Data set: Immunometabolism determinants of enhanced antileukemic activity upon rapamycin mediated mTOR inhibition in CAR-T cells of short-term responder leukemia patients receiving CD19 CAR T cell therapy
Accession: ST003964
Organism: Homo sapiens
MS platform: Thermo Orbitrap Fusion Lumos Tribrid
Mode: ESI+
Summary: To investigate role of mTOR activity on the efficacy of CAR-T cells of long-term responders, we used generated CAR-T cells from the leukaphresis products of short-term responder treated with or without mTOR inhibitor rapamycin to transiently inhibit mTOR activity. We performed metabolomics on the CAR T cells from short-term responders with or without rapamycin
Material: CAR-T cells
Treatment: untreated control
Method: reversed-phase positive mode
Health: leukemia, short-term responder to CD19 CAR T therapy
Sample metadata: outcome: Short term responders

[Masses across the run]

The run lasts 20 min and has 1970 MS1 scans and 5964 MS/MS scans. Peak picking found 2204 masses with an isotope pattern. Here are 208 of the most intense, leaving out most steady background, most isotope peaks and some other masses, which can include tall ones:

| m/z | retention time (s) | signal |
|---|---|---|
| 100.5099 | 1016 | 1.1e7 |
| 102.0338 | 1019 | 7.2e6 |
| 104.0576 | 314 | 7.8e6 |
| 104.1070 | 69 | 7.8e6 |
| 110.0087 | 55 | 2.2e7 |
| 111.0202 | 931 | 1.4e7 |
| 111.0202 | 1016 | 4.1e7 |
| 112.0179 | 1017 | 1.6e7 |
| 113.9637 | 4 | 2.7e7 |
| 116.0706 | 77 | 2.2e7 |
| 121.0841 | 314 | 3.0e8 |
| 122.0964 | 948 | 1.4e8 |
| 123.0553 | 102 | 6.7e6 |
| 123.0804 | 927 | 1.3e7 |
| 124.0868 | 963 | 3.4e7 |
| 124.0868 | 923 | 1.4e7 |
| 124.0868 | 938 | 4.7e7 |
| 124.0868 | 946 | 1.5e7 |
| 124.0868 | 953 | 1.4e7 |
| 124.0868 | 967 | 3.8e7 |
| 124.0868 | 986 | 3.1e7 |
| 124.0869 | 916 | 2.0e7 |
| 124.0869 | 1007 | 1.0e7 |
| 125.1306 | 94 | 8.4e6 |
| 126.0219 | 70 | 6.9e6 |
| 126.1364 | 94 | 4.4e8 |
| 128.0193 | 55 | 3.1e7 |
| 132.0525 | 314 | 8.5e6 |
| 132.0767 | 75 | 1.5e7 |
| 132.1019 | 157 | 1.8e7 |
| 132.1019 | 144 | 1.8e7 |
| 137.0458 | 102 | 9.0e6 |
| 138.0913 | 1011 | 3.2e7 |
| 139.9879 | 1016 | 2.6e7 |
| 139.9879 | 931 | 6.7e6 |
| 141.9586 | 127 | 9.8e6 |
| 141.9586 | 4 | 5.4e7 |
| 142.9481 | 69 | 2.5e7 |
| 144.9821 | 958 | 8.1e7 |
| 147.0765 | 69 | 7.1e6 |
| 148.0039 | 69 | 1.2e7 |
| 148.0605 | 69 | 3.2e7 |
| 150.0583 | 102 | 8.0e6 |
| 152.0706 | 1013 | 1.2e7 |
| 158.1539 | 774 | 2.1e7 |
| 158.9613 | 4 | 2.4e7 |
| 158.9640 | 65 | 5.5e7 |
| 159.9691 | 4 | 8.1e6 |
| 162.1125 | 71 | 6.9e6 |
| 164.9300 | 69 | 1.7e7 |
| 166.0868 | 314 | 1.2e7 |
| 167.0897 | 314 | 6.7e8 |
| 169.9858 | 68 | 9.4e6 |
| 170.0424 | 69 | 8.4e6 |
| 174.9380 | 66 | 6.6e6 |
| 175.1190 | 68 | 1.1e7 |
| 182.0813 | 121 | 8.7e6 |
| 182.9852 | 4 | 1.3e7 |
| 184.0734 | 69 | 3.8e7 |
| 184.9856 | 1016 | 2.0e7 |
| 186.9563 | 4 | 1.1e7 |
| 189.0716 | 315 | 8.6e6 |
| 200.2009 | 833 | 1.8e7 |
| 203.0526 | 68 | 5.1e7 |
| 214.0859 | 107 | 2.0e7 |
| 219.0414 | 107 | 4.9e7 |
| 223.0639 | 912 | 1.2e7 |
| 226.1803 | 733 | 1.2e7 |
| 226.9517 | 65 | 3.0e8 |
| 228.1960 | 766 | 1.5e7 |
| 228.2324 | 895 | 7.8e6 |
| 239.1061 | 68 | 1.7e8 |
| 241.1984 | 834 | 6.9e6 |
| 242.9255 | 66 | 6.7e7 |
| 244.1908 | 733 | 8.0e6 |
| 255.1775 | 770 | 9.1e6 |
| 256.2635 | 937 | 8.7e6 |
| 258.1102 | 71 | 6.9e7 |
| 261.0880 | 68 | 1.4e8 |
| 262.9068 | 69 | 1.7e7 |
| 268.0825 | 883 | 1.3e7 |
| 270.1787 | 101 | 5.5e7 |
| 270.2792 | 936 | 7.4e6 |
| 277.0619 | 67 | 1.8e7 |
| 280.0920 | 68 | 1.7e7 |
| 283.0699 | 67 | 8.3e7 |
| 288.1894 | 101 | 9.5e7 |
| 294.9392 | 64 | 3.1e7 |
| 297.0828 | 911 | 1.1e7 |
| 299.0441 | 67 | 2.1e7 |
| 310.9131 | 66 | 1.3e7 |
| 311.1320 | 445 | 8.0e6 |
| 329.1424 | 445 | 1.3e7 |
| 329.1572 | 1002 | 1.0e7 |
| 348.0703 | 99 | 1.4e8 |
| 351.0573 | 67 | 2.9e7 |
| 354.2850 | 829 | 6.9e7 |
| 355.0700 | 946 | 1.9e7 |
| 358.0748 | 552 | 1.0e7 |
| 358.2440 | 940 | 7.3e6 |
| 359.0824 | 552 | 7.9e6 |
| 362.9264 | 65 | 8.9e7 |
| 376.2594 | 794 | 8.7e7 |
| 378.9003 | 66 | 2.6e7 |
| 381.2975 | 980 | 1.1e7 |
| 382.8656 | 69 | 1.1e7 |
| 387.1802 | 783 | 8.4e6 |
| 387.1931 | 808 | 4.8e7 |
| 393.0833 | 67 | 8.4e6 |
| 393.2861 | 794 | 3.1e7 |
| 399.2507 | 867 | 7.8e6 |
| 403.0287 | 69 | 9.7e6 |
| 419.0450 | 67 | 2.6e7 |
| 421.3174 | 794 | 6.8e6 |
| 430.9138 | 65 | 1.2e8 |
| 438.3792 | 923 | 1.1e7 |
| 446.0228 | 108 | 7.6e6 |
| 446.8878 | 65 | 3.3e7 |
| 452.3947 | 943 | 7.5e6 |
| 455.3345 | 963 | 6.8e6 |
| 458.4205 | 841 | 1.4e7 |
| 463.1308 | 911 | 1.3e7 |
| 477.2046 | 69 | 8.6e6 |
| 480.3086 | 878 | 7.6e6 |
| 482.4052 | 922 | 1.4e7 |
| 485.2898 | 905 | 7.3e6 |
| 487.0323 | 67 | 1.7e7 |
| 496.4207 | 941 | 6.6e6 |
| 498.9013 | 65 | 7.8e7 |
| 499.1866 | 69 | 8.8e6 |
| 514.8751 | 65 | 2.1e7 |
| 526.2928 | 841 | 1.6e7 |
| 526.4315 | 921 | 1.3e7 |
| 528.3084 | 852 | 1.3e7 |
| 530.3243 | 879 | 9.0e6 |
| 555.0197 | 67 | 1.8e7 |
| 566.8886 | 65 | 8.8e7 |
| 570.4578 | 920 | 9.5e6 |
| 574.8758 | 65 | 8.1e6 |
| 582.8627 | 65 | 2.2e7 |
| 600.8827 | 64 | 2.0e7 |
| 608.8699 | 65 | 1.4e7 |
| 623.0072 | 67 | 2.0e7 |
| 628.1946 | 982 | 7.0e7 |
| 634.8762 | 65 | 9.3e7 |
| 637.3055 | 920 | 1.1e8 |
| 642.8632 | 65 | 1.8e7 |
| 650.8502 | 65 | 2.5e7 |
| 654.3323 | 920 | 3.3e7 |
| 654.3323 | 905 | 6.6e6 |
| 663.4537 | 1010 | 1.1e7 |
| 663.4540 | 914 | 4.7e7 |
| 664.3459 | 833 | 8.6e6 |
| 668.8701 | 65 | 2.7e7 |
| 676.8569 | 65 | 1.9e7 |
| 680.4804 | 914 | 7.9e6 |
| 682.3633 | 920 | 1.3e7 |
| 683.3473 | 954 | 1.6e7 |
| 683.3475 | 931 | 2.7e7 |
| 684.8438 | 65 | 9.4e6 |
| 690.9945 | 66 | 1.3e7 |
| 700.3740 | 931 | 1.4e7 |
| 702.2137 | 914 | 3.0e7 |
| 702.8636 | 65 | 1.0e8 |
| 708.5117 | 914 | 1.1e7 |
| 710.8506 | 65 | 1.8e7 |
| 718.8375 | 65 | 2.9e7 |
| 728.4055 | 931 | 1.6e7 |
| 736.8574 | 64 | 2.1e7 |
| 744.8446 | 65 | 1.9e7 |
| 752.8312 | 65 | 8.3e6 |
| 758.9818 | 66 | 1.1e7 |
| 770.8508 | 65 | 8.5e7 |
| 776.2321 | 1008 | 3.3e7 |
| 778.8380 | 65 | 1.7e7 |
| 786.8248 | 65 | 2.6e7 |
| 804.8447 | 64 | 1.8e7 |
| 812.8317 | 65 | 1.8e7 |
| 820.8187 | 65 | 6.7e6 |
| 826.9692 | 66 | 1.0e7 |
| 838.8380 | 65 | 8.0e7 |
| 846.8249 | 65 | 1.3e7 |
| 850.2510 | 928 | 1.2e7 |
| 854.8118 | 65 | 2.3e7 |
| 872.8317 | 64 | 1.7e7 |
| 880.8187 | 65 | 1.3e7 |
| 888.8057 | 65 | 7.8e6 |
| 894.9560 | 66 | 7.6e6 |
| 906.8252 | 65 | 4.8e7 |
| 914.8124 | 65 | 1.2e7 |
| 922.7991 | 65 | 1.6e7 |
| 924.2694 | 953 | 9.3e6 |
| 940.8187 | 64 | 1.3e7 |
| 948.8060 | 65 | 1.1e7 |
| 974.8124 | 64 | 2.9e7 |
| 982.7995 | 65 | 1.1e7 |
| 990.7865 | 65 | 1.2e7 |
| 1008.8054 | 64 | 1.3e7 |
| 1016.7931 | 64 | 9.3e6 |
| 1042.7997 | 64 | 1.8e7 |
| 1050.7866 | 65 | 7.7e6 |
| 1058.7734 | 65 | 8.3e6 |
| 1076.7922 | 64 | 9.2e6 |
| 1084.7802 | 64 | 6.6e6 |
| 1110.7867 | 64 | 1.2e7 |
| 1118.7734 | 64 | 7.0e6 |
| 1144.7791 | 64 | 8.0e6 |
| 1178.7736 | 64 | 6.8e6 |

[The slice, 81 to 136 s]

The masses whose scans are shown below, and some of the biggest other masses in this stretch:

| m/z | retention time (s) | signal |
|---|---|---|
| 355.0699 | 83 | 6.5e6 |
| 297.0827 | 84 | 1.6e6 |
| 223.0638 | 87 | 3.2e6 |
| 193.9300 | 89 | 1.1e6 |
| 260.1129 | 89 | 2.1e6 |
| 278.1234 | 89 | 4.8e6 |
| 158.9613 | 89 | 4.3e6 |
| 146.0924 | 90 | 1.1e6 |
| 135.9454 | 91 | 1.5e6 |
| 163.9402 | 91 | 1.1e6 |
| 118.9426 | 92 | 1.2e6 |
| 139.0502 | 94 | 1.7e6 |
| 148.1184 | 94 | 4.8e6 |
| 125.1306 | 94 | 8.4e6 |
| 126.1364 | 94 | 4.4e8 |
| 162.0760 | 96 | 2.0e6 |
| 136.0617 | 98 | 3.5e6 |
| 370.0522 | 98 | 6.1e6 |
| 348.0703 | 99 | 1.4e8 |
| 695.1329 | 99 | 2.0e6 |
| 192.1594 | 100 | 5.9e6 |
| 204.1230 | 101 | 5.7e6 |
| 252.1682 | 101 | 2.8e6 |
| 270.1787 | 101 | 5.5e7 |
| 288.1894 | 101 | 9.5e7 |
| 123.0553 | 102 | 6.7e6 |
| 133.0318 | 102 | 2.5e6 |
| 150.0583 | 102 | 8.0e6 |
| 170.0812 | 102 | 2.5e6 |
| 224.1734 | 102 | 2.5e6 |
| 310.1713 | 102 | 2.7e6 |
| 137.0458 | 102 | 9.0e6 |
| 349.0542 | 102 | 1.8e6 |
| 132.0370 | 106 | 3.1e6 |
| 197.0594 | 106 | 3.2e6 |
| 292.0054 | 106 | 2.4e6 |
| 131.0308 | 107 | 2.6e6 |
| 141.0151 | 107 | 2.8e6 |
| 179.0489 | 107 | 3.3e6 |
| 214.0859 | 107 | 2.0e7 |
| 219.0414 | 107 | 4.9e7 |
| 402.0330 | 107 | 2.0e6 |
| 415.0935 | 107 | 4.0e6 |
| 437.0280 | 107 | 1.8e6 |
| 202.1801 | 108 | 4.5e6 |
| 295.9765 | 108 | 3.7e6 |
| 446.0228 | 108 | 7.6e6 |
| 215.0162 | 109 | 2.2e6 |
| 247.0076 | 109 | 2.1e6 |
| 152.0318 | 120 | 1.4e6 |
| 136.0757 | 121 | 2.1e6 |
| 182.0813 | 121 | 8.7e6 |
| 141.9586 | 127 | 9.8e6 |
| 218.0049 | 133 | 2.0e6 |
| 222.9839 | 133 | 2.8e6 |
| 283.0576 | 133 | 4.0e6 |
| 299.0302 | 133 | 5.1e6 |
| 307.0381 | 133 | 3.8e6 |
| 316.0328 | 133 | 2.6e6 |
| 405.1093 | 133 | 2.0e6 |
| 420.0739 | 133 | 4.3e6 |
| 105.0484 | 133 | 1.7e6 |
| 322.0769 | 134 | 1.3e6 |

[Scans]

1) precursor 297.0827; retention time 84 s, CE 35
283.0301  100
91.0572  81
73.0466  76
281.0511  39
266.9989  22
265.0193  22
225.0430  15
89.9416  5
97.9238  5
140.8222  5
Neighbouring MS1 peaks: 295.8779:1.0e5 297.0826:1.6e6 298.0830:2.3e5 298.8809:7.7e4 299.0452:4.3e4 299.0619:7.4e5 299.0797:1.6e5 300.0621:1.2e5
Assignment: Likely iron adduct ion: FeC10H25O4S+. (p = 0.68)

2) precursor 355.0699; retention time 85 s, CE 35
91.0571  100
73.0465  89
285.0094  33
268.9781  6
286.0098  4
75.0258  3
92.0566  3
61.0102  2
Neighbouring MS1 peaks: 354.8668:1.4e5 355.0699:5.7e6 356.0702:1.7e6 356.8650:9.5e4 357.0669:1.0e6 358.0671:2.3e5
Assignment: Reads as siloxane background ion. (p = 0.95)

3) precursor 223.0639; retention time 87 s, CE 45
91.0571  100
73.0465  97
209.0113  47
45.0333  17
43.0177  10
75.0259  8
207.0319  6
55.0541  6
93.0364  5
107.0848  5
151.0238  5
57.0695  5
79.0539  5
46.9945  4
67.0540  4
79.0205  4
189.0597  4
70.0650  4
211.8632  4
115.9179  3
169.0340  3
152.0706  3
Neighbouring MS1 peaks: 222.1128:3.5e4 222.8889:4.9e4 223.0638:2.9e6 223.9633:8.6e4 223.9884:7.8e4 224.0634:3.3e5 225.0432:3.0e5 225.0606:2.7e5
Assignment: Reads as metal adduct ion. (p = 0.91)

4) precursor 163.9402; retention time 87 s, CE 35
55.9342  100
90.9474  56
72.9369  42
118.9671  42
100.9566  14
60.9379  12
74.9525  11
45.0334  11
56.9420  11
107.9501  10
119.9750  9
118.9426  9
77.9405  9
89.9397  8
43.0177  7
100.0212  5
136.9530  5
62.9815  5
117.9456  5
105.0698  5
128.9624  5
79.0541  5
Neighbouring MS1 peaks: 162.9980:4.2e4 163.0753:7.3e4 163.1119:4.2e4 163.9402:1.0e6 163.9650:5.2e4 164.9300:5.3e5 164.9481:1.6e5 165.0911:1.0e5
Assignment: Reads as inorganic or metal-containing ion. (p = 0.80)

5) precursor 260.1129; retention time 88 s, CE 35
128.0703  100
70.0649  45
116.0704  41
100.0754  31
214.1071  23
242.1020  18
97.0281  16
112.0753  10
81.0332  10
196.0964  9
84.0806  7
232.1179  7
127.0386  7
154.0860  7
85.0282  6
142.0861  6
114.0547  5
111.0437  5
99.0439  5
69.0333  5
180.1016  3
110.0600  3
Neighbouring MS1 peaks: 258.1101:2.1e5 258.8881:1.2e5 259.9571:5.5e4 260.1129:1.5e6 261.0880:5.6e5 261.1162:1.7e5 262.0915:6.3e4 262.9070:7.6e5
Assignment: The ion is C11H18NO6+. (p = 1.00) Likely class: Carboxylic acids and derivatives.

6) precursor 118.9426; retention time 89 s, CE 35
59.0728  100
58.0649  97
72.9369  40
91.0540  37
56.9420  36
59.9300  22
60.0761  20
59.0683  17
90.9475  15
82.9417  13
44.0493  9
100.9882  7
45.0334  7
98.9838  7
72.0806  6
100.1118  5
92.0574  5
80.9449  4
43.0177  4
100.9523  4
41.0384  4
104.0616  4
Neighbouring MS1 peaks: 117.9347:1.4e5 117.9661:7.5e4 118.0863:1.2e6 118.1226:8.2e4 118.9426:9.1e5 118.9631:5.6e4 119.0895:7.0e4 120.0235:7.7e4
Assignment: Mass differences fit CO to 90.9475, CH2O2 to 72.9369.

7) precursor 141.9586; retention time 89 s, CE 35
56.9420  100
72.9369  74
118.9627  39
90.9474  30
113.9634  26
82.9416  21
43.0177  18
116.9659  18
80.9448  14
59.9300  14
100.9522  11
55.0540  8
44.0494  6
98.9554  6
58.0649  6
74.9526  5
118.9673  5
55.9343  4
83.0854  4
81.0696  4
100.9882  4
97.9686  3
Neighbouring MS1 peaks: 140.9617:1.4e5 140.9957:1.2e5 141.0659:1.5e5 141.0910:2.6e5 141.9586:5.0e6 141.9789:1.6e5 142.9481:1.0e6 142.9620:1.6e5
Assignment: Reads as inorganic or metal-containing ion. (p = 0.80)

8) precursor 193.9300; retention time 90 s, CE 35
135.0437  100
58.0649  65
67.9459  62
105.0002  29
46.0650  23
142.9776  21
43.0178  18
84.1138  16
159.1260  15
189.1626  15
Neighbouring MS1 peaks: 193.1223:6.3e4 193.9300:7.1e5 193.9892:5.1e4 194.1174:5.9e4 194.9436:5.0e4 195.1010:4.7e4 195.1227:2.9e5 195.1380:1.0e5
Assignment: Unknown.

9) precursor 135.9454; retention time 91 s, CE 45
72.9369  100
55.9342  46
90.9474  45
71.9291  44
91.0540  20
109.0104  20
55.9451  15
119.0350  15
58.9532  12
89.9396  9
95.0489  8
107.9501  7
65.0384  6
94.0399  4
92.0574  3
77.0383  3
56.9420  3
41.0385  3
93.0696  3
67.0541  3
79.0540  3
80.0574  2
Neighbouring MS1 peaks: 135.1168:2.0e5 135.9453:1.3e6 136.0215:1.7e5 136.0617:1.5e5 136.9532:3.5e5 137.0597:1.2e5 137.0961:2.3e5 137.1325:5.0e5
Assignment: Reads as inorganic or metal-containing ion. (p = 0.80)

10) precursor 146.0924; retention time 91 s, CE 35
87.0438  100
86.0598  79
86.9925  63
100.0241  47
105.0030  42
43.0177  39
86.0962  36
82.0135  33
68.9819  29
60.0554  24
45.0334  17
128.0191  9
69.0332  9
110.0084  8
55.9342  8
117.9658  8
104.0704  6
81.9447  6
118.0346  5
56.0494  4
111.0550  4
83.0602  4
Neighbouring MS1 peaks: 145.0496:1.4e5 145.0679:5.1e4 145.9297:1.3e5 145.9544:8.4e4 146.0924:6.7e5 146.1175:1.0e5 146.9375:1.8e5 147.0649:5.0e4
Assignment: [M+H]+ of C5H11N3O2; best candidate, uncertain: 4-guanidinobutanoic acid, NC(N)=NCCCC(=O)O. This spectrum alone may not be enough to confirm it. (p = 0.51).
Ranked candidates for C5H11N3O2 [M+H]+:
4-guanidinobutanoic acid, NC(N)=NCCCC(=O)O, p=51%
none of these, p=49%

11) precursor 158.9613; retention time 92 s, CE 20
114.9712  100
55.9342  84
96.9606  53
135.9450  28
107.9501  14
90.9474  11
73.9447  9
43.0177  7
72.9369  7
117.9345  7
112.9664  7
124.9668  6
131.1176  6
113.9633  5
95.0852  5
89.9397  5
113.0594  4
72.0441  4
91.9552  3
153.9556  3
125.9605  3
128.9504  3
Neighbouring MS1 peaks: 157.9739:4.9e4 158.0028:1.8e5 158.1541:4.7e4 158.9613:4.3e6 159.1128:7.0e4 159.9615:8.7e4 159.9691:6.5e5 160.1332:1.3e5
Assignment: Reads as salt cluster ion. (p = 0.80)

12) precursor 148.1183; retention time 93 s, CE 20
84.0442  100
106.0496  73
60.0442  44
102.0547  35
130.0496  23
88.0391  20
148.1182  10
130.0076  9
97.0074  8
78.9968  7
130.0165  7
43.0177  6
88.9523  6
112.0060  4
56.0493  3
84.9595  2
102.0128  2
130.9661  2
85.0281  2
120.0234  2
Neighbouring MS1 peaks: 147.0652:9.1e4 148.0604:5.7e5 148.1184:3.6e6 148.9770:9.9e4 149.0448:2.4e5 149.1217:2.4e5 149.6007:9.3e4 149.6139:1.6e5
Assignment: Not annotated.

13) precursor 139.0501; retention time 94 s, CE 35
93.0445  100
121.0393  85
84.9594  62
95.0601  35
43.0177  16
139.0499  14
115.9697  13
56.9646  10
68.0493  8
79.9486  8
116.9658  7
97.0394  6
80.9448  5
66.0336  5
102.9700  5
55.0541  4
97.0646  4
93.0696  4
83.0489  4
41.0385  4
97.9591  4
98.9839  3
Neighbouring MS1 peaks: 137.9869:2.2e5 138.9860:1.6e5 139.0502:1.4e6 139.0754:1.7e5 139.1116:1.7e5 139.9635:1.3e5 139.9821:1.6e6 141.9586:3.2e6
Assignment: [M+H]+ of C6H6N2O2, probably Urocanic acid, O=C(O)C=Cc1cnc[nH]1. (p = 0.84).
Ranked candidates for C6H6N2O2 [M+H]+:
Urocanic acid, O=C(O)C=Cc1cnc[nH]1, p=84%
2-(1H-pyrimidin-6-ylidene)acetic acid, O=C(O)C=C1C=CN=CN1, p=4%
3-pyrazol-1-ylprop-2-enoic acid, O=C(O)C=Cn1cccn1, p=3%
none of these, p=9%

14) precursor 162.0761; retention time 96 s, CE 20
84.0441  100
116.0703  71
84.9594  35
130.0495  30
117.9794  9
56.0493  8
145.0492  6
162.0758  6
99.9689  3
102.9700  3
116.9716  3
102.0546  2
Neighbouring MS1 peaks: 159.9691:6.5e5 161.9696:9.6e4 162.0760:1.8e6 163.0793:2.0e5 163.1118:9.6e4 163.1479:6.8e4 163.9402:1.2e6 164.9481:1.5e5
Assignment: Neutral losses: CH2O2 (formic acid (or H2O + CO)) to 116.0703. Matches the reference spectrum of Glutamic acid gamma methyl ester. Formula C6H11NO4, ion [M+H]+, structure COC(=O)CCC(N)C(=O)O. Isomers are not excluded.

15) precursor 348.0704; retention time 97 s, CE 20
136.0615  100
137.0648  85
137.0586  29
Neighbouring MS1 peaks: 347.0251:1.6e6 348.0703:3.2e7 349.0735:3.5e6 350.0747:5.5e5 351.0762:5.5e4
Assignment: Likely adenosine 5'-monophosphate, Nc1ncnc2c1ncn2C1OC(COP(=O)(O)O)C(O)C1O or a close isomer (C10H14N5O7P, [M+H]+). (p = 0.85). Likely class: Purine nucleotides.
Ranked candidates for C10H14N5O7P [M+H]+:
adenosine 5'-monophosphate, Nc1ncnc2c1ncn2C1OC(COP(=O)(O)O)C(O)C1O, p=27%
2'-Adenylic acid, Nc1ncnc2c1ncn2C1OC(CO)C(O)C1OP(=O)(O)O, p=8%
3'-AMP, Nc1ncnc2c1ncn2C1OC(CO)C(OP(=O)(O)O)C1O, p=4%
Alpha-adenosine monophosphate, Nc1ncnc2ncn(C3OC(COP(=O)(O)O)C(O)C3O)c12, p=3%
7-(5-O-phosphono-ribofuranosyl)-7H-purin-2-amine, N=c1nc2ncn(C3OC(COP(=O)(O)O)C(O)C3O)c2c[nH]1, p=3%
none of these, p=55%

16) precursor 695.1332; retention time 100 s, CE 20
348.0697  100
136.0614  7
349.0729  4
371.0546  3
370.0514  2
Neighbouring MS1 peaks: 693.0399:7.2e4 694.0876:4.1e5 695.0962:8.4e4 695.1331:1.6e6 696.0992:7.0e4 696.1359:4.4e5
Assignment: Appears at about the same time as scan 15, and the two masses fit one molecule, C10H14N5O7P, as [M+H]+ there and [2M+H]+ here. That would make the ion C20H29N10O14P2+.

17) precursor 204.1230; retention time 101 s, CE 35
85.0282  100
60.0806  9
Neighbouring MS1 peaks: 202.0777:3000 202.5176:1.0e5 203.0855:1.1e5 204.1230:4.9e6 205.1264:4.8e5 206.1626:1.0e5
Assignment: The ion is C9H18NO4+. (p = 1.00)

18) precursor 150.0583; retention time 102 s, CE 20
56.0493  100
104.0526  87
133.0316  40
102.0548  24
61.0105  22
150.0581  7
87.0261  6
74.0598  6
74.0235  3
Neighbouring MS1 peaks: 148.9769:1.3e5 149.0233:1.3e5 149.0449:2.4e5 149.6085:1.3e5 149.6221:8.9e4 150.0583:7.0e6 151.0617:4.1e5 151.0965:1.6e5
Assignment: Neutral losses: H3N (ammonia) to 133.0316, CH2O2 (formic acid (or H2O + CO)) to 104.0526, CH4S (methanethiol) to 102.0548. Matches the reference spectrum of Methionine. Formula C5H11NO2S, ion [M+H]+, structure CSCCC(N)C(=O)O.

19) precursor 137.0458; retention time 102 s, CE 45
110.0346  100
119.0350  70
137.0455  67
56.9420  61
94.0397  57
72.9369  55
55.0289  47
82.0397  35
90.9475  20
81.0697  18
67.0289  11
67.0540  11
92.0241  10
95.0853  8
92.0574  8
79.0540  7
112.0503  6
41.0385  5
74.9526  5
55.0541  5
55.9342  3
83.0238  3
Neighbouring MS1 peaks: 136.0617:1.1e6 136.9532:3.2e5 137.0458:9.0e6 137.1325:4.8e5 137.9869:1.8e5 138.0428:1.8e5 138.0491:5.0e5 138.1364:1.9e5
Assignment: C5H5N4O+; most likely C5H4N4O as [M+H]+. No structure assigned. (p = 0.90).
Ranked candidates for C5H4N4O [M+H]+:
Hypoxanthine, Oc1ncnc2nc[nH]c12, p=11%
Allopurinol, Oc1ncnc2n[nH]cc12, p=9%
8H-purin-2-ol, Oc1ncc2c(n1)=NCN=2, p=4%
none of these, p=76%

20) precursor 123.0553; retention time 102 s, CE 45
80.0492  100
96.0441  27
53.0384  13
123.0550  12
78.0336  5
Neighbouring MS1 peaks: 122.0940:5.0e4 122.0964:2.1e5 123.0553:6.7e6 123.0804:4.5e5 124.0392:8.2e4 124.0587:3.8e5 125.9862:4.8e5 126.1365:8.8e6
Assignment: Assigned ions: 96.0441 C5H6NO+, 80.0492 C5H6N+, 53.0384 C4H5+. Neutral formula C6H6N2O ([M+H]+); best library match Nicotinamide, SMILES NC(=O)c1cccnc1.

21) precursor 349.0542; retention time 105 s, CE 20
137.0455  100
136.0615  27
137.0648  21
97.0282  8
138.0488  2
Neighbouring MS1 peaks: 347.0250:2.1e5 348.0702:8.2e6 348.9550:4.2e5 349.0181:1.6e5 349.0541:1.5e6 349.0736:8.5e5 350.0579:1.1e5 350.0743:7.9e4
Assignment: Fragment formulas: 137.0455 C5H5N4O+, 97.0282 C5H5O2+. [M+H]+ of C10H13N4O8P; best candidate, uncertain: Inosine-5'-monophosphate, O=c1nc[nH]c2c1ncn2C1OC(COP(=O)(O)O)C(O)C1O. (p = 0.67). Likely class: Purine nucleotides.
Ranked candidates for C10H13N4O8P [M+H]+:
Inosine-5'-monophosphate, O=c1nc[nH]c2c1ncn2C1OC(COP(=O)(O)O)C(O)C1O, p=67%
none of these, p=33%

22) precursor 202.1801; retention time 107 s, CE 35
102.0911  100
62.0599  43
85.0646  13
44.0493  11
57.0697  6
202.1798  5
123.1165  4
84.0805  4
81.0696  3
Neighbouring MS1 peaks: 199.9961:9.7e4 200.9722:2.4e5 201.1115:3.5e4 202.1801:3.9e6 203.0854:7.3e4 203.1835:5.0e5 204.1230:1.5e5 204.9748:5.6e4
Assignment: Assigned ions: 102.0911 C5H12NO+, 85.0646 C5H9O+, 62.0599 C2H8NO+, 44.0493 C2H6N+. Neutral formula C11H23NO2 ([M+H]+); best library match 4-Hydroxy-1-(2-hydroxyethyl)-2,2,6,6-tetramethylpiperidine, SMILES CC1(C)CC(O)CC(C)(C)N1CCO.

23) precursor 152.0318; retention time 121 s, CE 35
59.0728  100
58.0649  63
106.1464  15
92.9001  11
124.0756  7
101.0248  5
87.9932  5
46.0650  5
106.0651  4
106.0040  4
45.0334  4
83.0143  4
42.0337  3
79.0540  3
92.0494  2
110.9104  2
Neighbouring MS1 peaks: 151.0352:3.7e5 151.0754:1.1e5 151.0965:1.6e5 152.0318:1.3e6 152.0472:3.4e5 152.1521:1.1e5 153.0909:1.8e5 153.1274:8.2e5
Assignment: The ion is C5H7NNaO3+. This ion alone may not settle the call. Much of the strong signal is not assigned to this ion.

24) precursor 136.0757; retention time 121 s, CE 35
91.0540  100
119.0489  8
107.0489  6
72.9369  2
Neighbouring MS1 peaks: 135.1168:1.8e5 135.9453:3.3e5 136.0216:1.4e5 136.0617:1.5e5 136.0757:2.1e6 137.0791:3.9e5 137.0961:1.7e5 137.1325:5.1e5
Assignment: The ion is C8H10NO+. (p = 1.00) Likely class: Phenols. Possibly formed in the source.

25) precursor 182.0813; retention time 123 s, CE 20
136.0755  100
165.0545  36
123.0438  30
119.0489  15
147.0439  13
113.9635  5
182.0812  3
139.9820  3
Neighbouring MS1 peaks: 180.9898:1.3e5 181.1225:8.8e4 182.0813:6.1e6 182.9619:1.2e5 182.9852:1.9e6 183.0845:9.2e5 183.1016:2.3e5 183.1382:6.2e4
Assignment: [M+H]+, C9H11NO3, NC(Cc1ccc(O)cc1)C(=O)O, Tyrosine [level 2]

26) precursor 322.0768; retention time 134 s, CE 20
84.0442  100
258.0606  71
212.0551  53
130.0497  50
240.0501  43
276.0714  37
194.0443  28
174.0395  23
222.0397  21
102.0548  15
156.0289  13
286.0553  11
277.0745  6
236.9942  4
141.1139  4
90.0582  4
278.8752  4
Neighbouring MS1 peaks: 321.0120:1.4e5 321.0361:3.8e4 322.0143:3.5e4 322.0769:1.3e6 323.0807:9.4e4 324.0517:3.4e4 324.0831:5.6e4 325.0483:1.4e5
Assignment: C11H16NO10+; most likely C11H15NO10 as [M+H]+. No structure assigned. (p = 0.97).
Ranked candidates for C11H15NO10 [M+H]+:
O=C(O)CCC(NC(=O)CC(O)(CC(=O)O)C(=O)O)C(=O)O, p=37%
O=C(O)CCC(NC(=O)C(O)(CC(=O)O)CC(=O)O)C(=O)O, p=11%
NC(CCC(=O)O)C(=O)OC(CC(=O)O)(CC(=O)O)C(=O)O, p=6%
none of these, p=46%

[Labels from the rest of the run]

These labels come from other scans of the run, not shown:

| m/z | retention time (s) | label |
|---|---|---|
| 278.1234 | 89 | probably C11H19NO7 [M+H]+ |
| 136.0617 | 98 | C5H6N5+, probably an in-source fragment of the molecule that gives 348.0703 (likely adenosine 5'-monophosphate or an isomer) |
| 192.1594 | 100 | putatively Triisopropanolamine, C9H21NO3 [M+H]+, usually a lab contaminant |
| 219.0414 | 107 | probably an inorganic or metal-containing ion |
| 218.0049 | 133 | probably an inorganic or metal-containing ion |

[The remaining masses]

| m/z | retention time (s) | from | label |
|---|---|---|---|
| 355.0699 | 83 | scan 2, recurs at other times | probably a siloxane background ion (perhaps background, or a peak's tail) |
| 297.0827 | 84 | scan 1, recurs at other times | probably an iron adduct ion (perhaps background, or a peak's tail) |
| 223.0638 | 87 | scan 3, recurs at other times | probably a metal adduct ion (perhaps background, or a peak's tail) |
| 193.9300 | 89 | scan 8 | no label |
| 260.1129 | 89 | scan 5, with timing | probably [M+H-H2O]+ of the molecule that gives 278.1234 (C11H19NO7) |
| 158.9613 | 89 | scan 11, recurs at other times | probably a salt cluster ion (perhaps background, or a peak's tail) |
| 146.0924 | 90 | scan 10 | tentatively 4-guanidinobutanoic acid, C5H11N3O2 [M+H]+ |
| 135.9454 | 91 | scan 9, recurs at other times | probably an inorganic or metal-containing ion (perhaps background, or a peak's tail) |
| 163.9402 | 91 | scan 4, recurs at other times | probably an inorganic or metal-containing ion (perhaps background, or a peak's tail) |
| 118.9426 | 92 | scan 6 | no label |
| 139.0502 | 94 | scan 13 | likely Urocanic acid, C6H6N2O2 [M+H]+ |
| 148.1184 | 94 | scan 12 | no label |
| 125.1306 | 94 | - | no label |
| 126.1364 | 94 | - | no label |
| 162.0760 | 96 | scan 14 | putatively Glutamic acid gamma methyl ester, C6H11NO4 [M+H]+ |
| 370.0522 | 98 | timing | probably [M+Na]+ of the molecule that gives 348.0703 (likely adenosine 5'-monophosphate or an isomer) |
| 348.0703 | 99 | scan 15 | likely adenosine 5'-monophosphate or an isomer, C10H14N5O7P [M+H]+ |
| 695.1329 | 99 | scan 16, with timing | probably [2M+H]+ of the molecule that gives 348.0703 (likely adenosine 5'-monophosphate or an isomer) |
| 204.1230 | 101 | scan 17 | C9H18NO4+ |
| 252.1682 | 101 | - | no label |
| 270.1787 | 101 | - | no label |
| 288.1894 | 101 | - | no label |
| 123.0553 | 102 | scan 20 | putatively Nicotinamide, C6H6N2O [M+H]+ |
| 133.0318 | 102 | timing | probably [M+H-NH3]+ of the molecule that gives 150.0583 (putatively Methionine) |
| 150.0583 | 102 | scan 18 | putatively Methionine, C5H11NO2S [M+H]+ |
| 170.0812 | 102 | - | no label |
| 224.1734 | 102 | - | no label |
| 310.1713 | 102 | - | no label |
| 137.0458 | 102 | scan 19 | probably C5H4N4O [M+H]+ |
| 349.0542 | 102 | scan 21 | tentatively Inosine-5'-monophosphate, C10H13N4O8P [M+H]+ |
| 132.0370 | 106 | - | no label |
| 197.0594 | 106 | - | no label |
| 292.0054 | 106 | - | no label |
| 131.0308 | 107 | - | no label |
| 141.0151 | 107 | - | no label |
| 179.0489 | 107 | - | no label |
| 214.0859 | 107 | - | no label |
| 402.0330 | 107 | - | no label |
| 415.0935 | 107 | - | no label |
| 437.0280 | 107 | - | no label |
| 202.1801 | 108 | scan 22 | putatively 4-Hydroxy-1-(2-hydroxyethyl)-2,2,6,6-tetramethylpiperidine, C11H23NO2 [M+H]+, usually a lab contaminant |
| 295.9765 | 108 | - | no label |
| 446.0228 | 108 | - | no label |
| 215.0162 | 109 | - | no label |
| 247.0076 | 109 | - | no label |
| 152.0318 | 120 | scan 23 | probably C5H7NNaO3+ (the spectrum may be mixed) |
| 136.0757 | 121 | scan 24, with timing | C8H10NO+, probably an in-source fragment of the molecule that gives 182.0813 (putatively Tyrosine) |
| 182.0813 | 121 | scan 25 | putatively Tyrosine, C9H11NO3 [M+H]+ |
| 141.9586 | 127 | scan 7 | probably an inorganic or metal-containing ion |
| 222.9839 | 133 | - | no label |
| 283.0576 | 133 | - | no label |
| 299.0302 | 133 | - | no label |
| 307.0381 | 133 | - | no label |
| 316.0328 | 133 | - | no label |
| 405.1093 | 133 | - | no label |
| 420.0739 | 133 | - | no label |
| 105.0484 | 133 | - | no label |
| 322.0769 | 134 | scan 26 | probably C11H15NO10 [M+H]+ |

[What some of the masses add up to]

- At 89 s, 2 masses probably come from one molecule, C11H19NO7: 278.1234 [M+H]+ and 260.1129 [M+H-H2O]+.
- At 99 s, 4 masses probably come from one molecule, likely adenosine 5'-monophosphate or an isomer (C10H14N5O7P): 348.0703 [M+H]+, 370.0522 [M+Na]+, 695.1329 [2M+H]+ and 136.0617 fragment.
- At 102 s, 2 masses probably come from one molecule, putatively Methionine (C5H11NO2S): 150.0583 [M+H]+ and 133.0318 [M+H-NH3]+.
- At 121 s, 2 masses probably come from one molecule, putatively Tyrosine (C9H11NO3): 182.0813 [M+H]+ and 136.0757 fragment.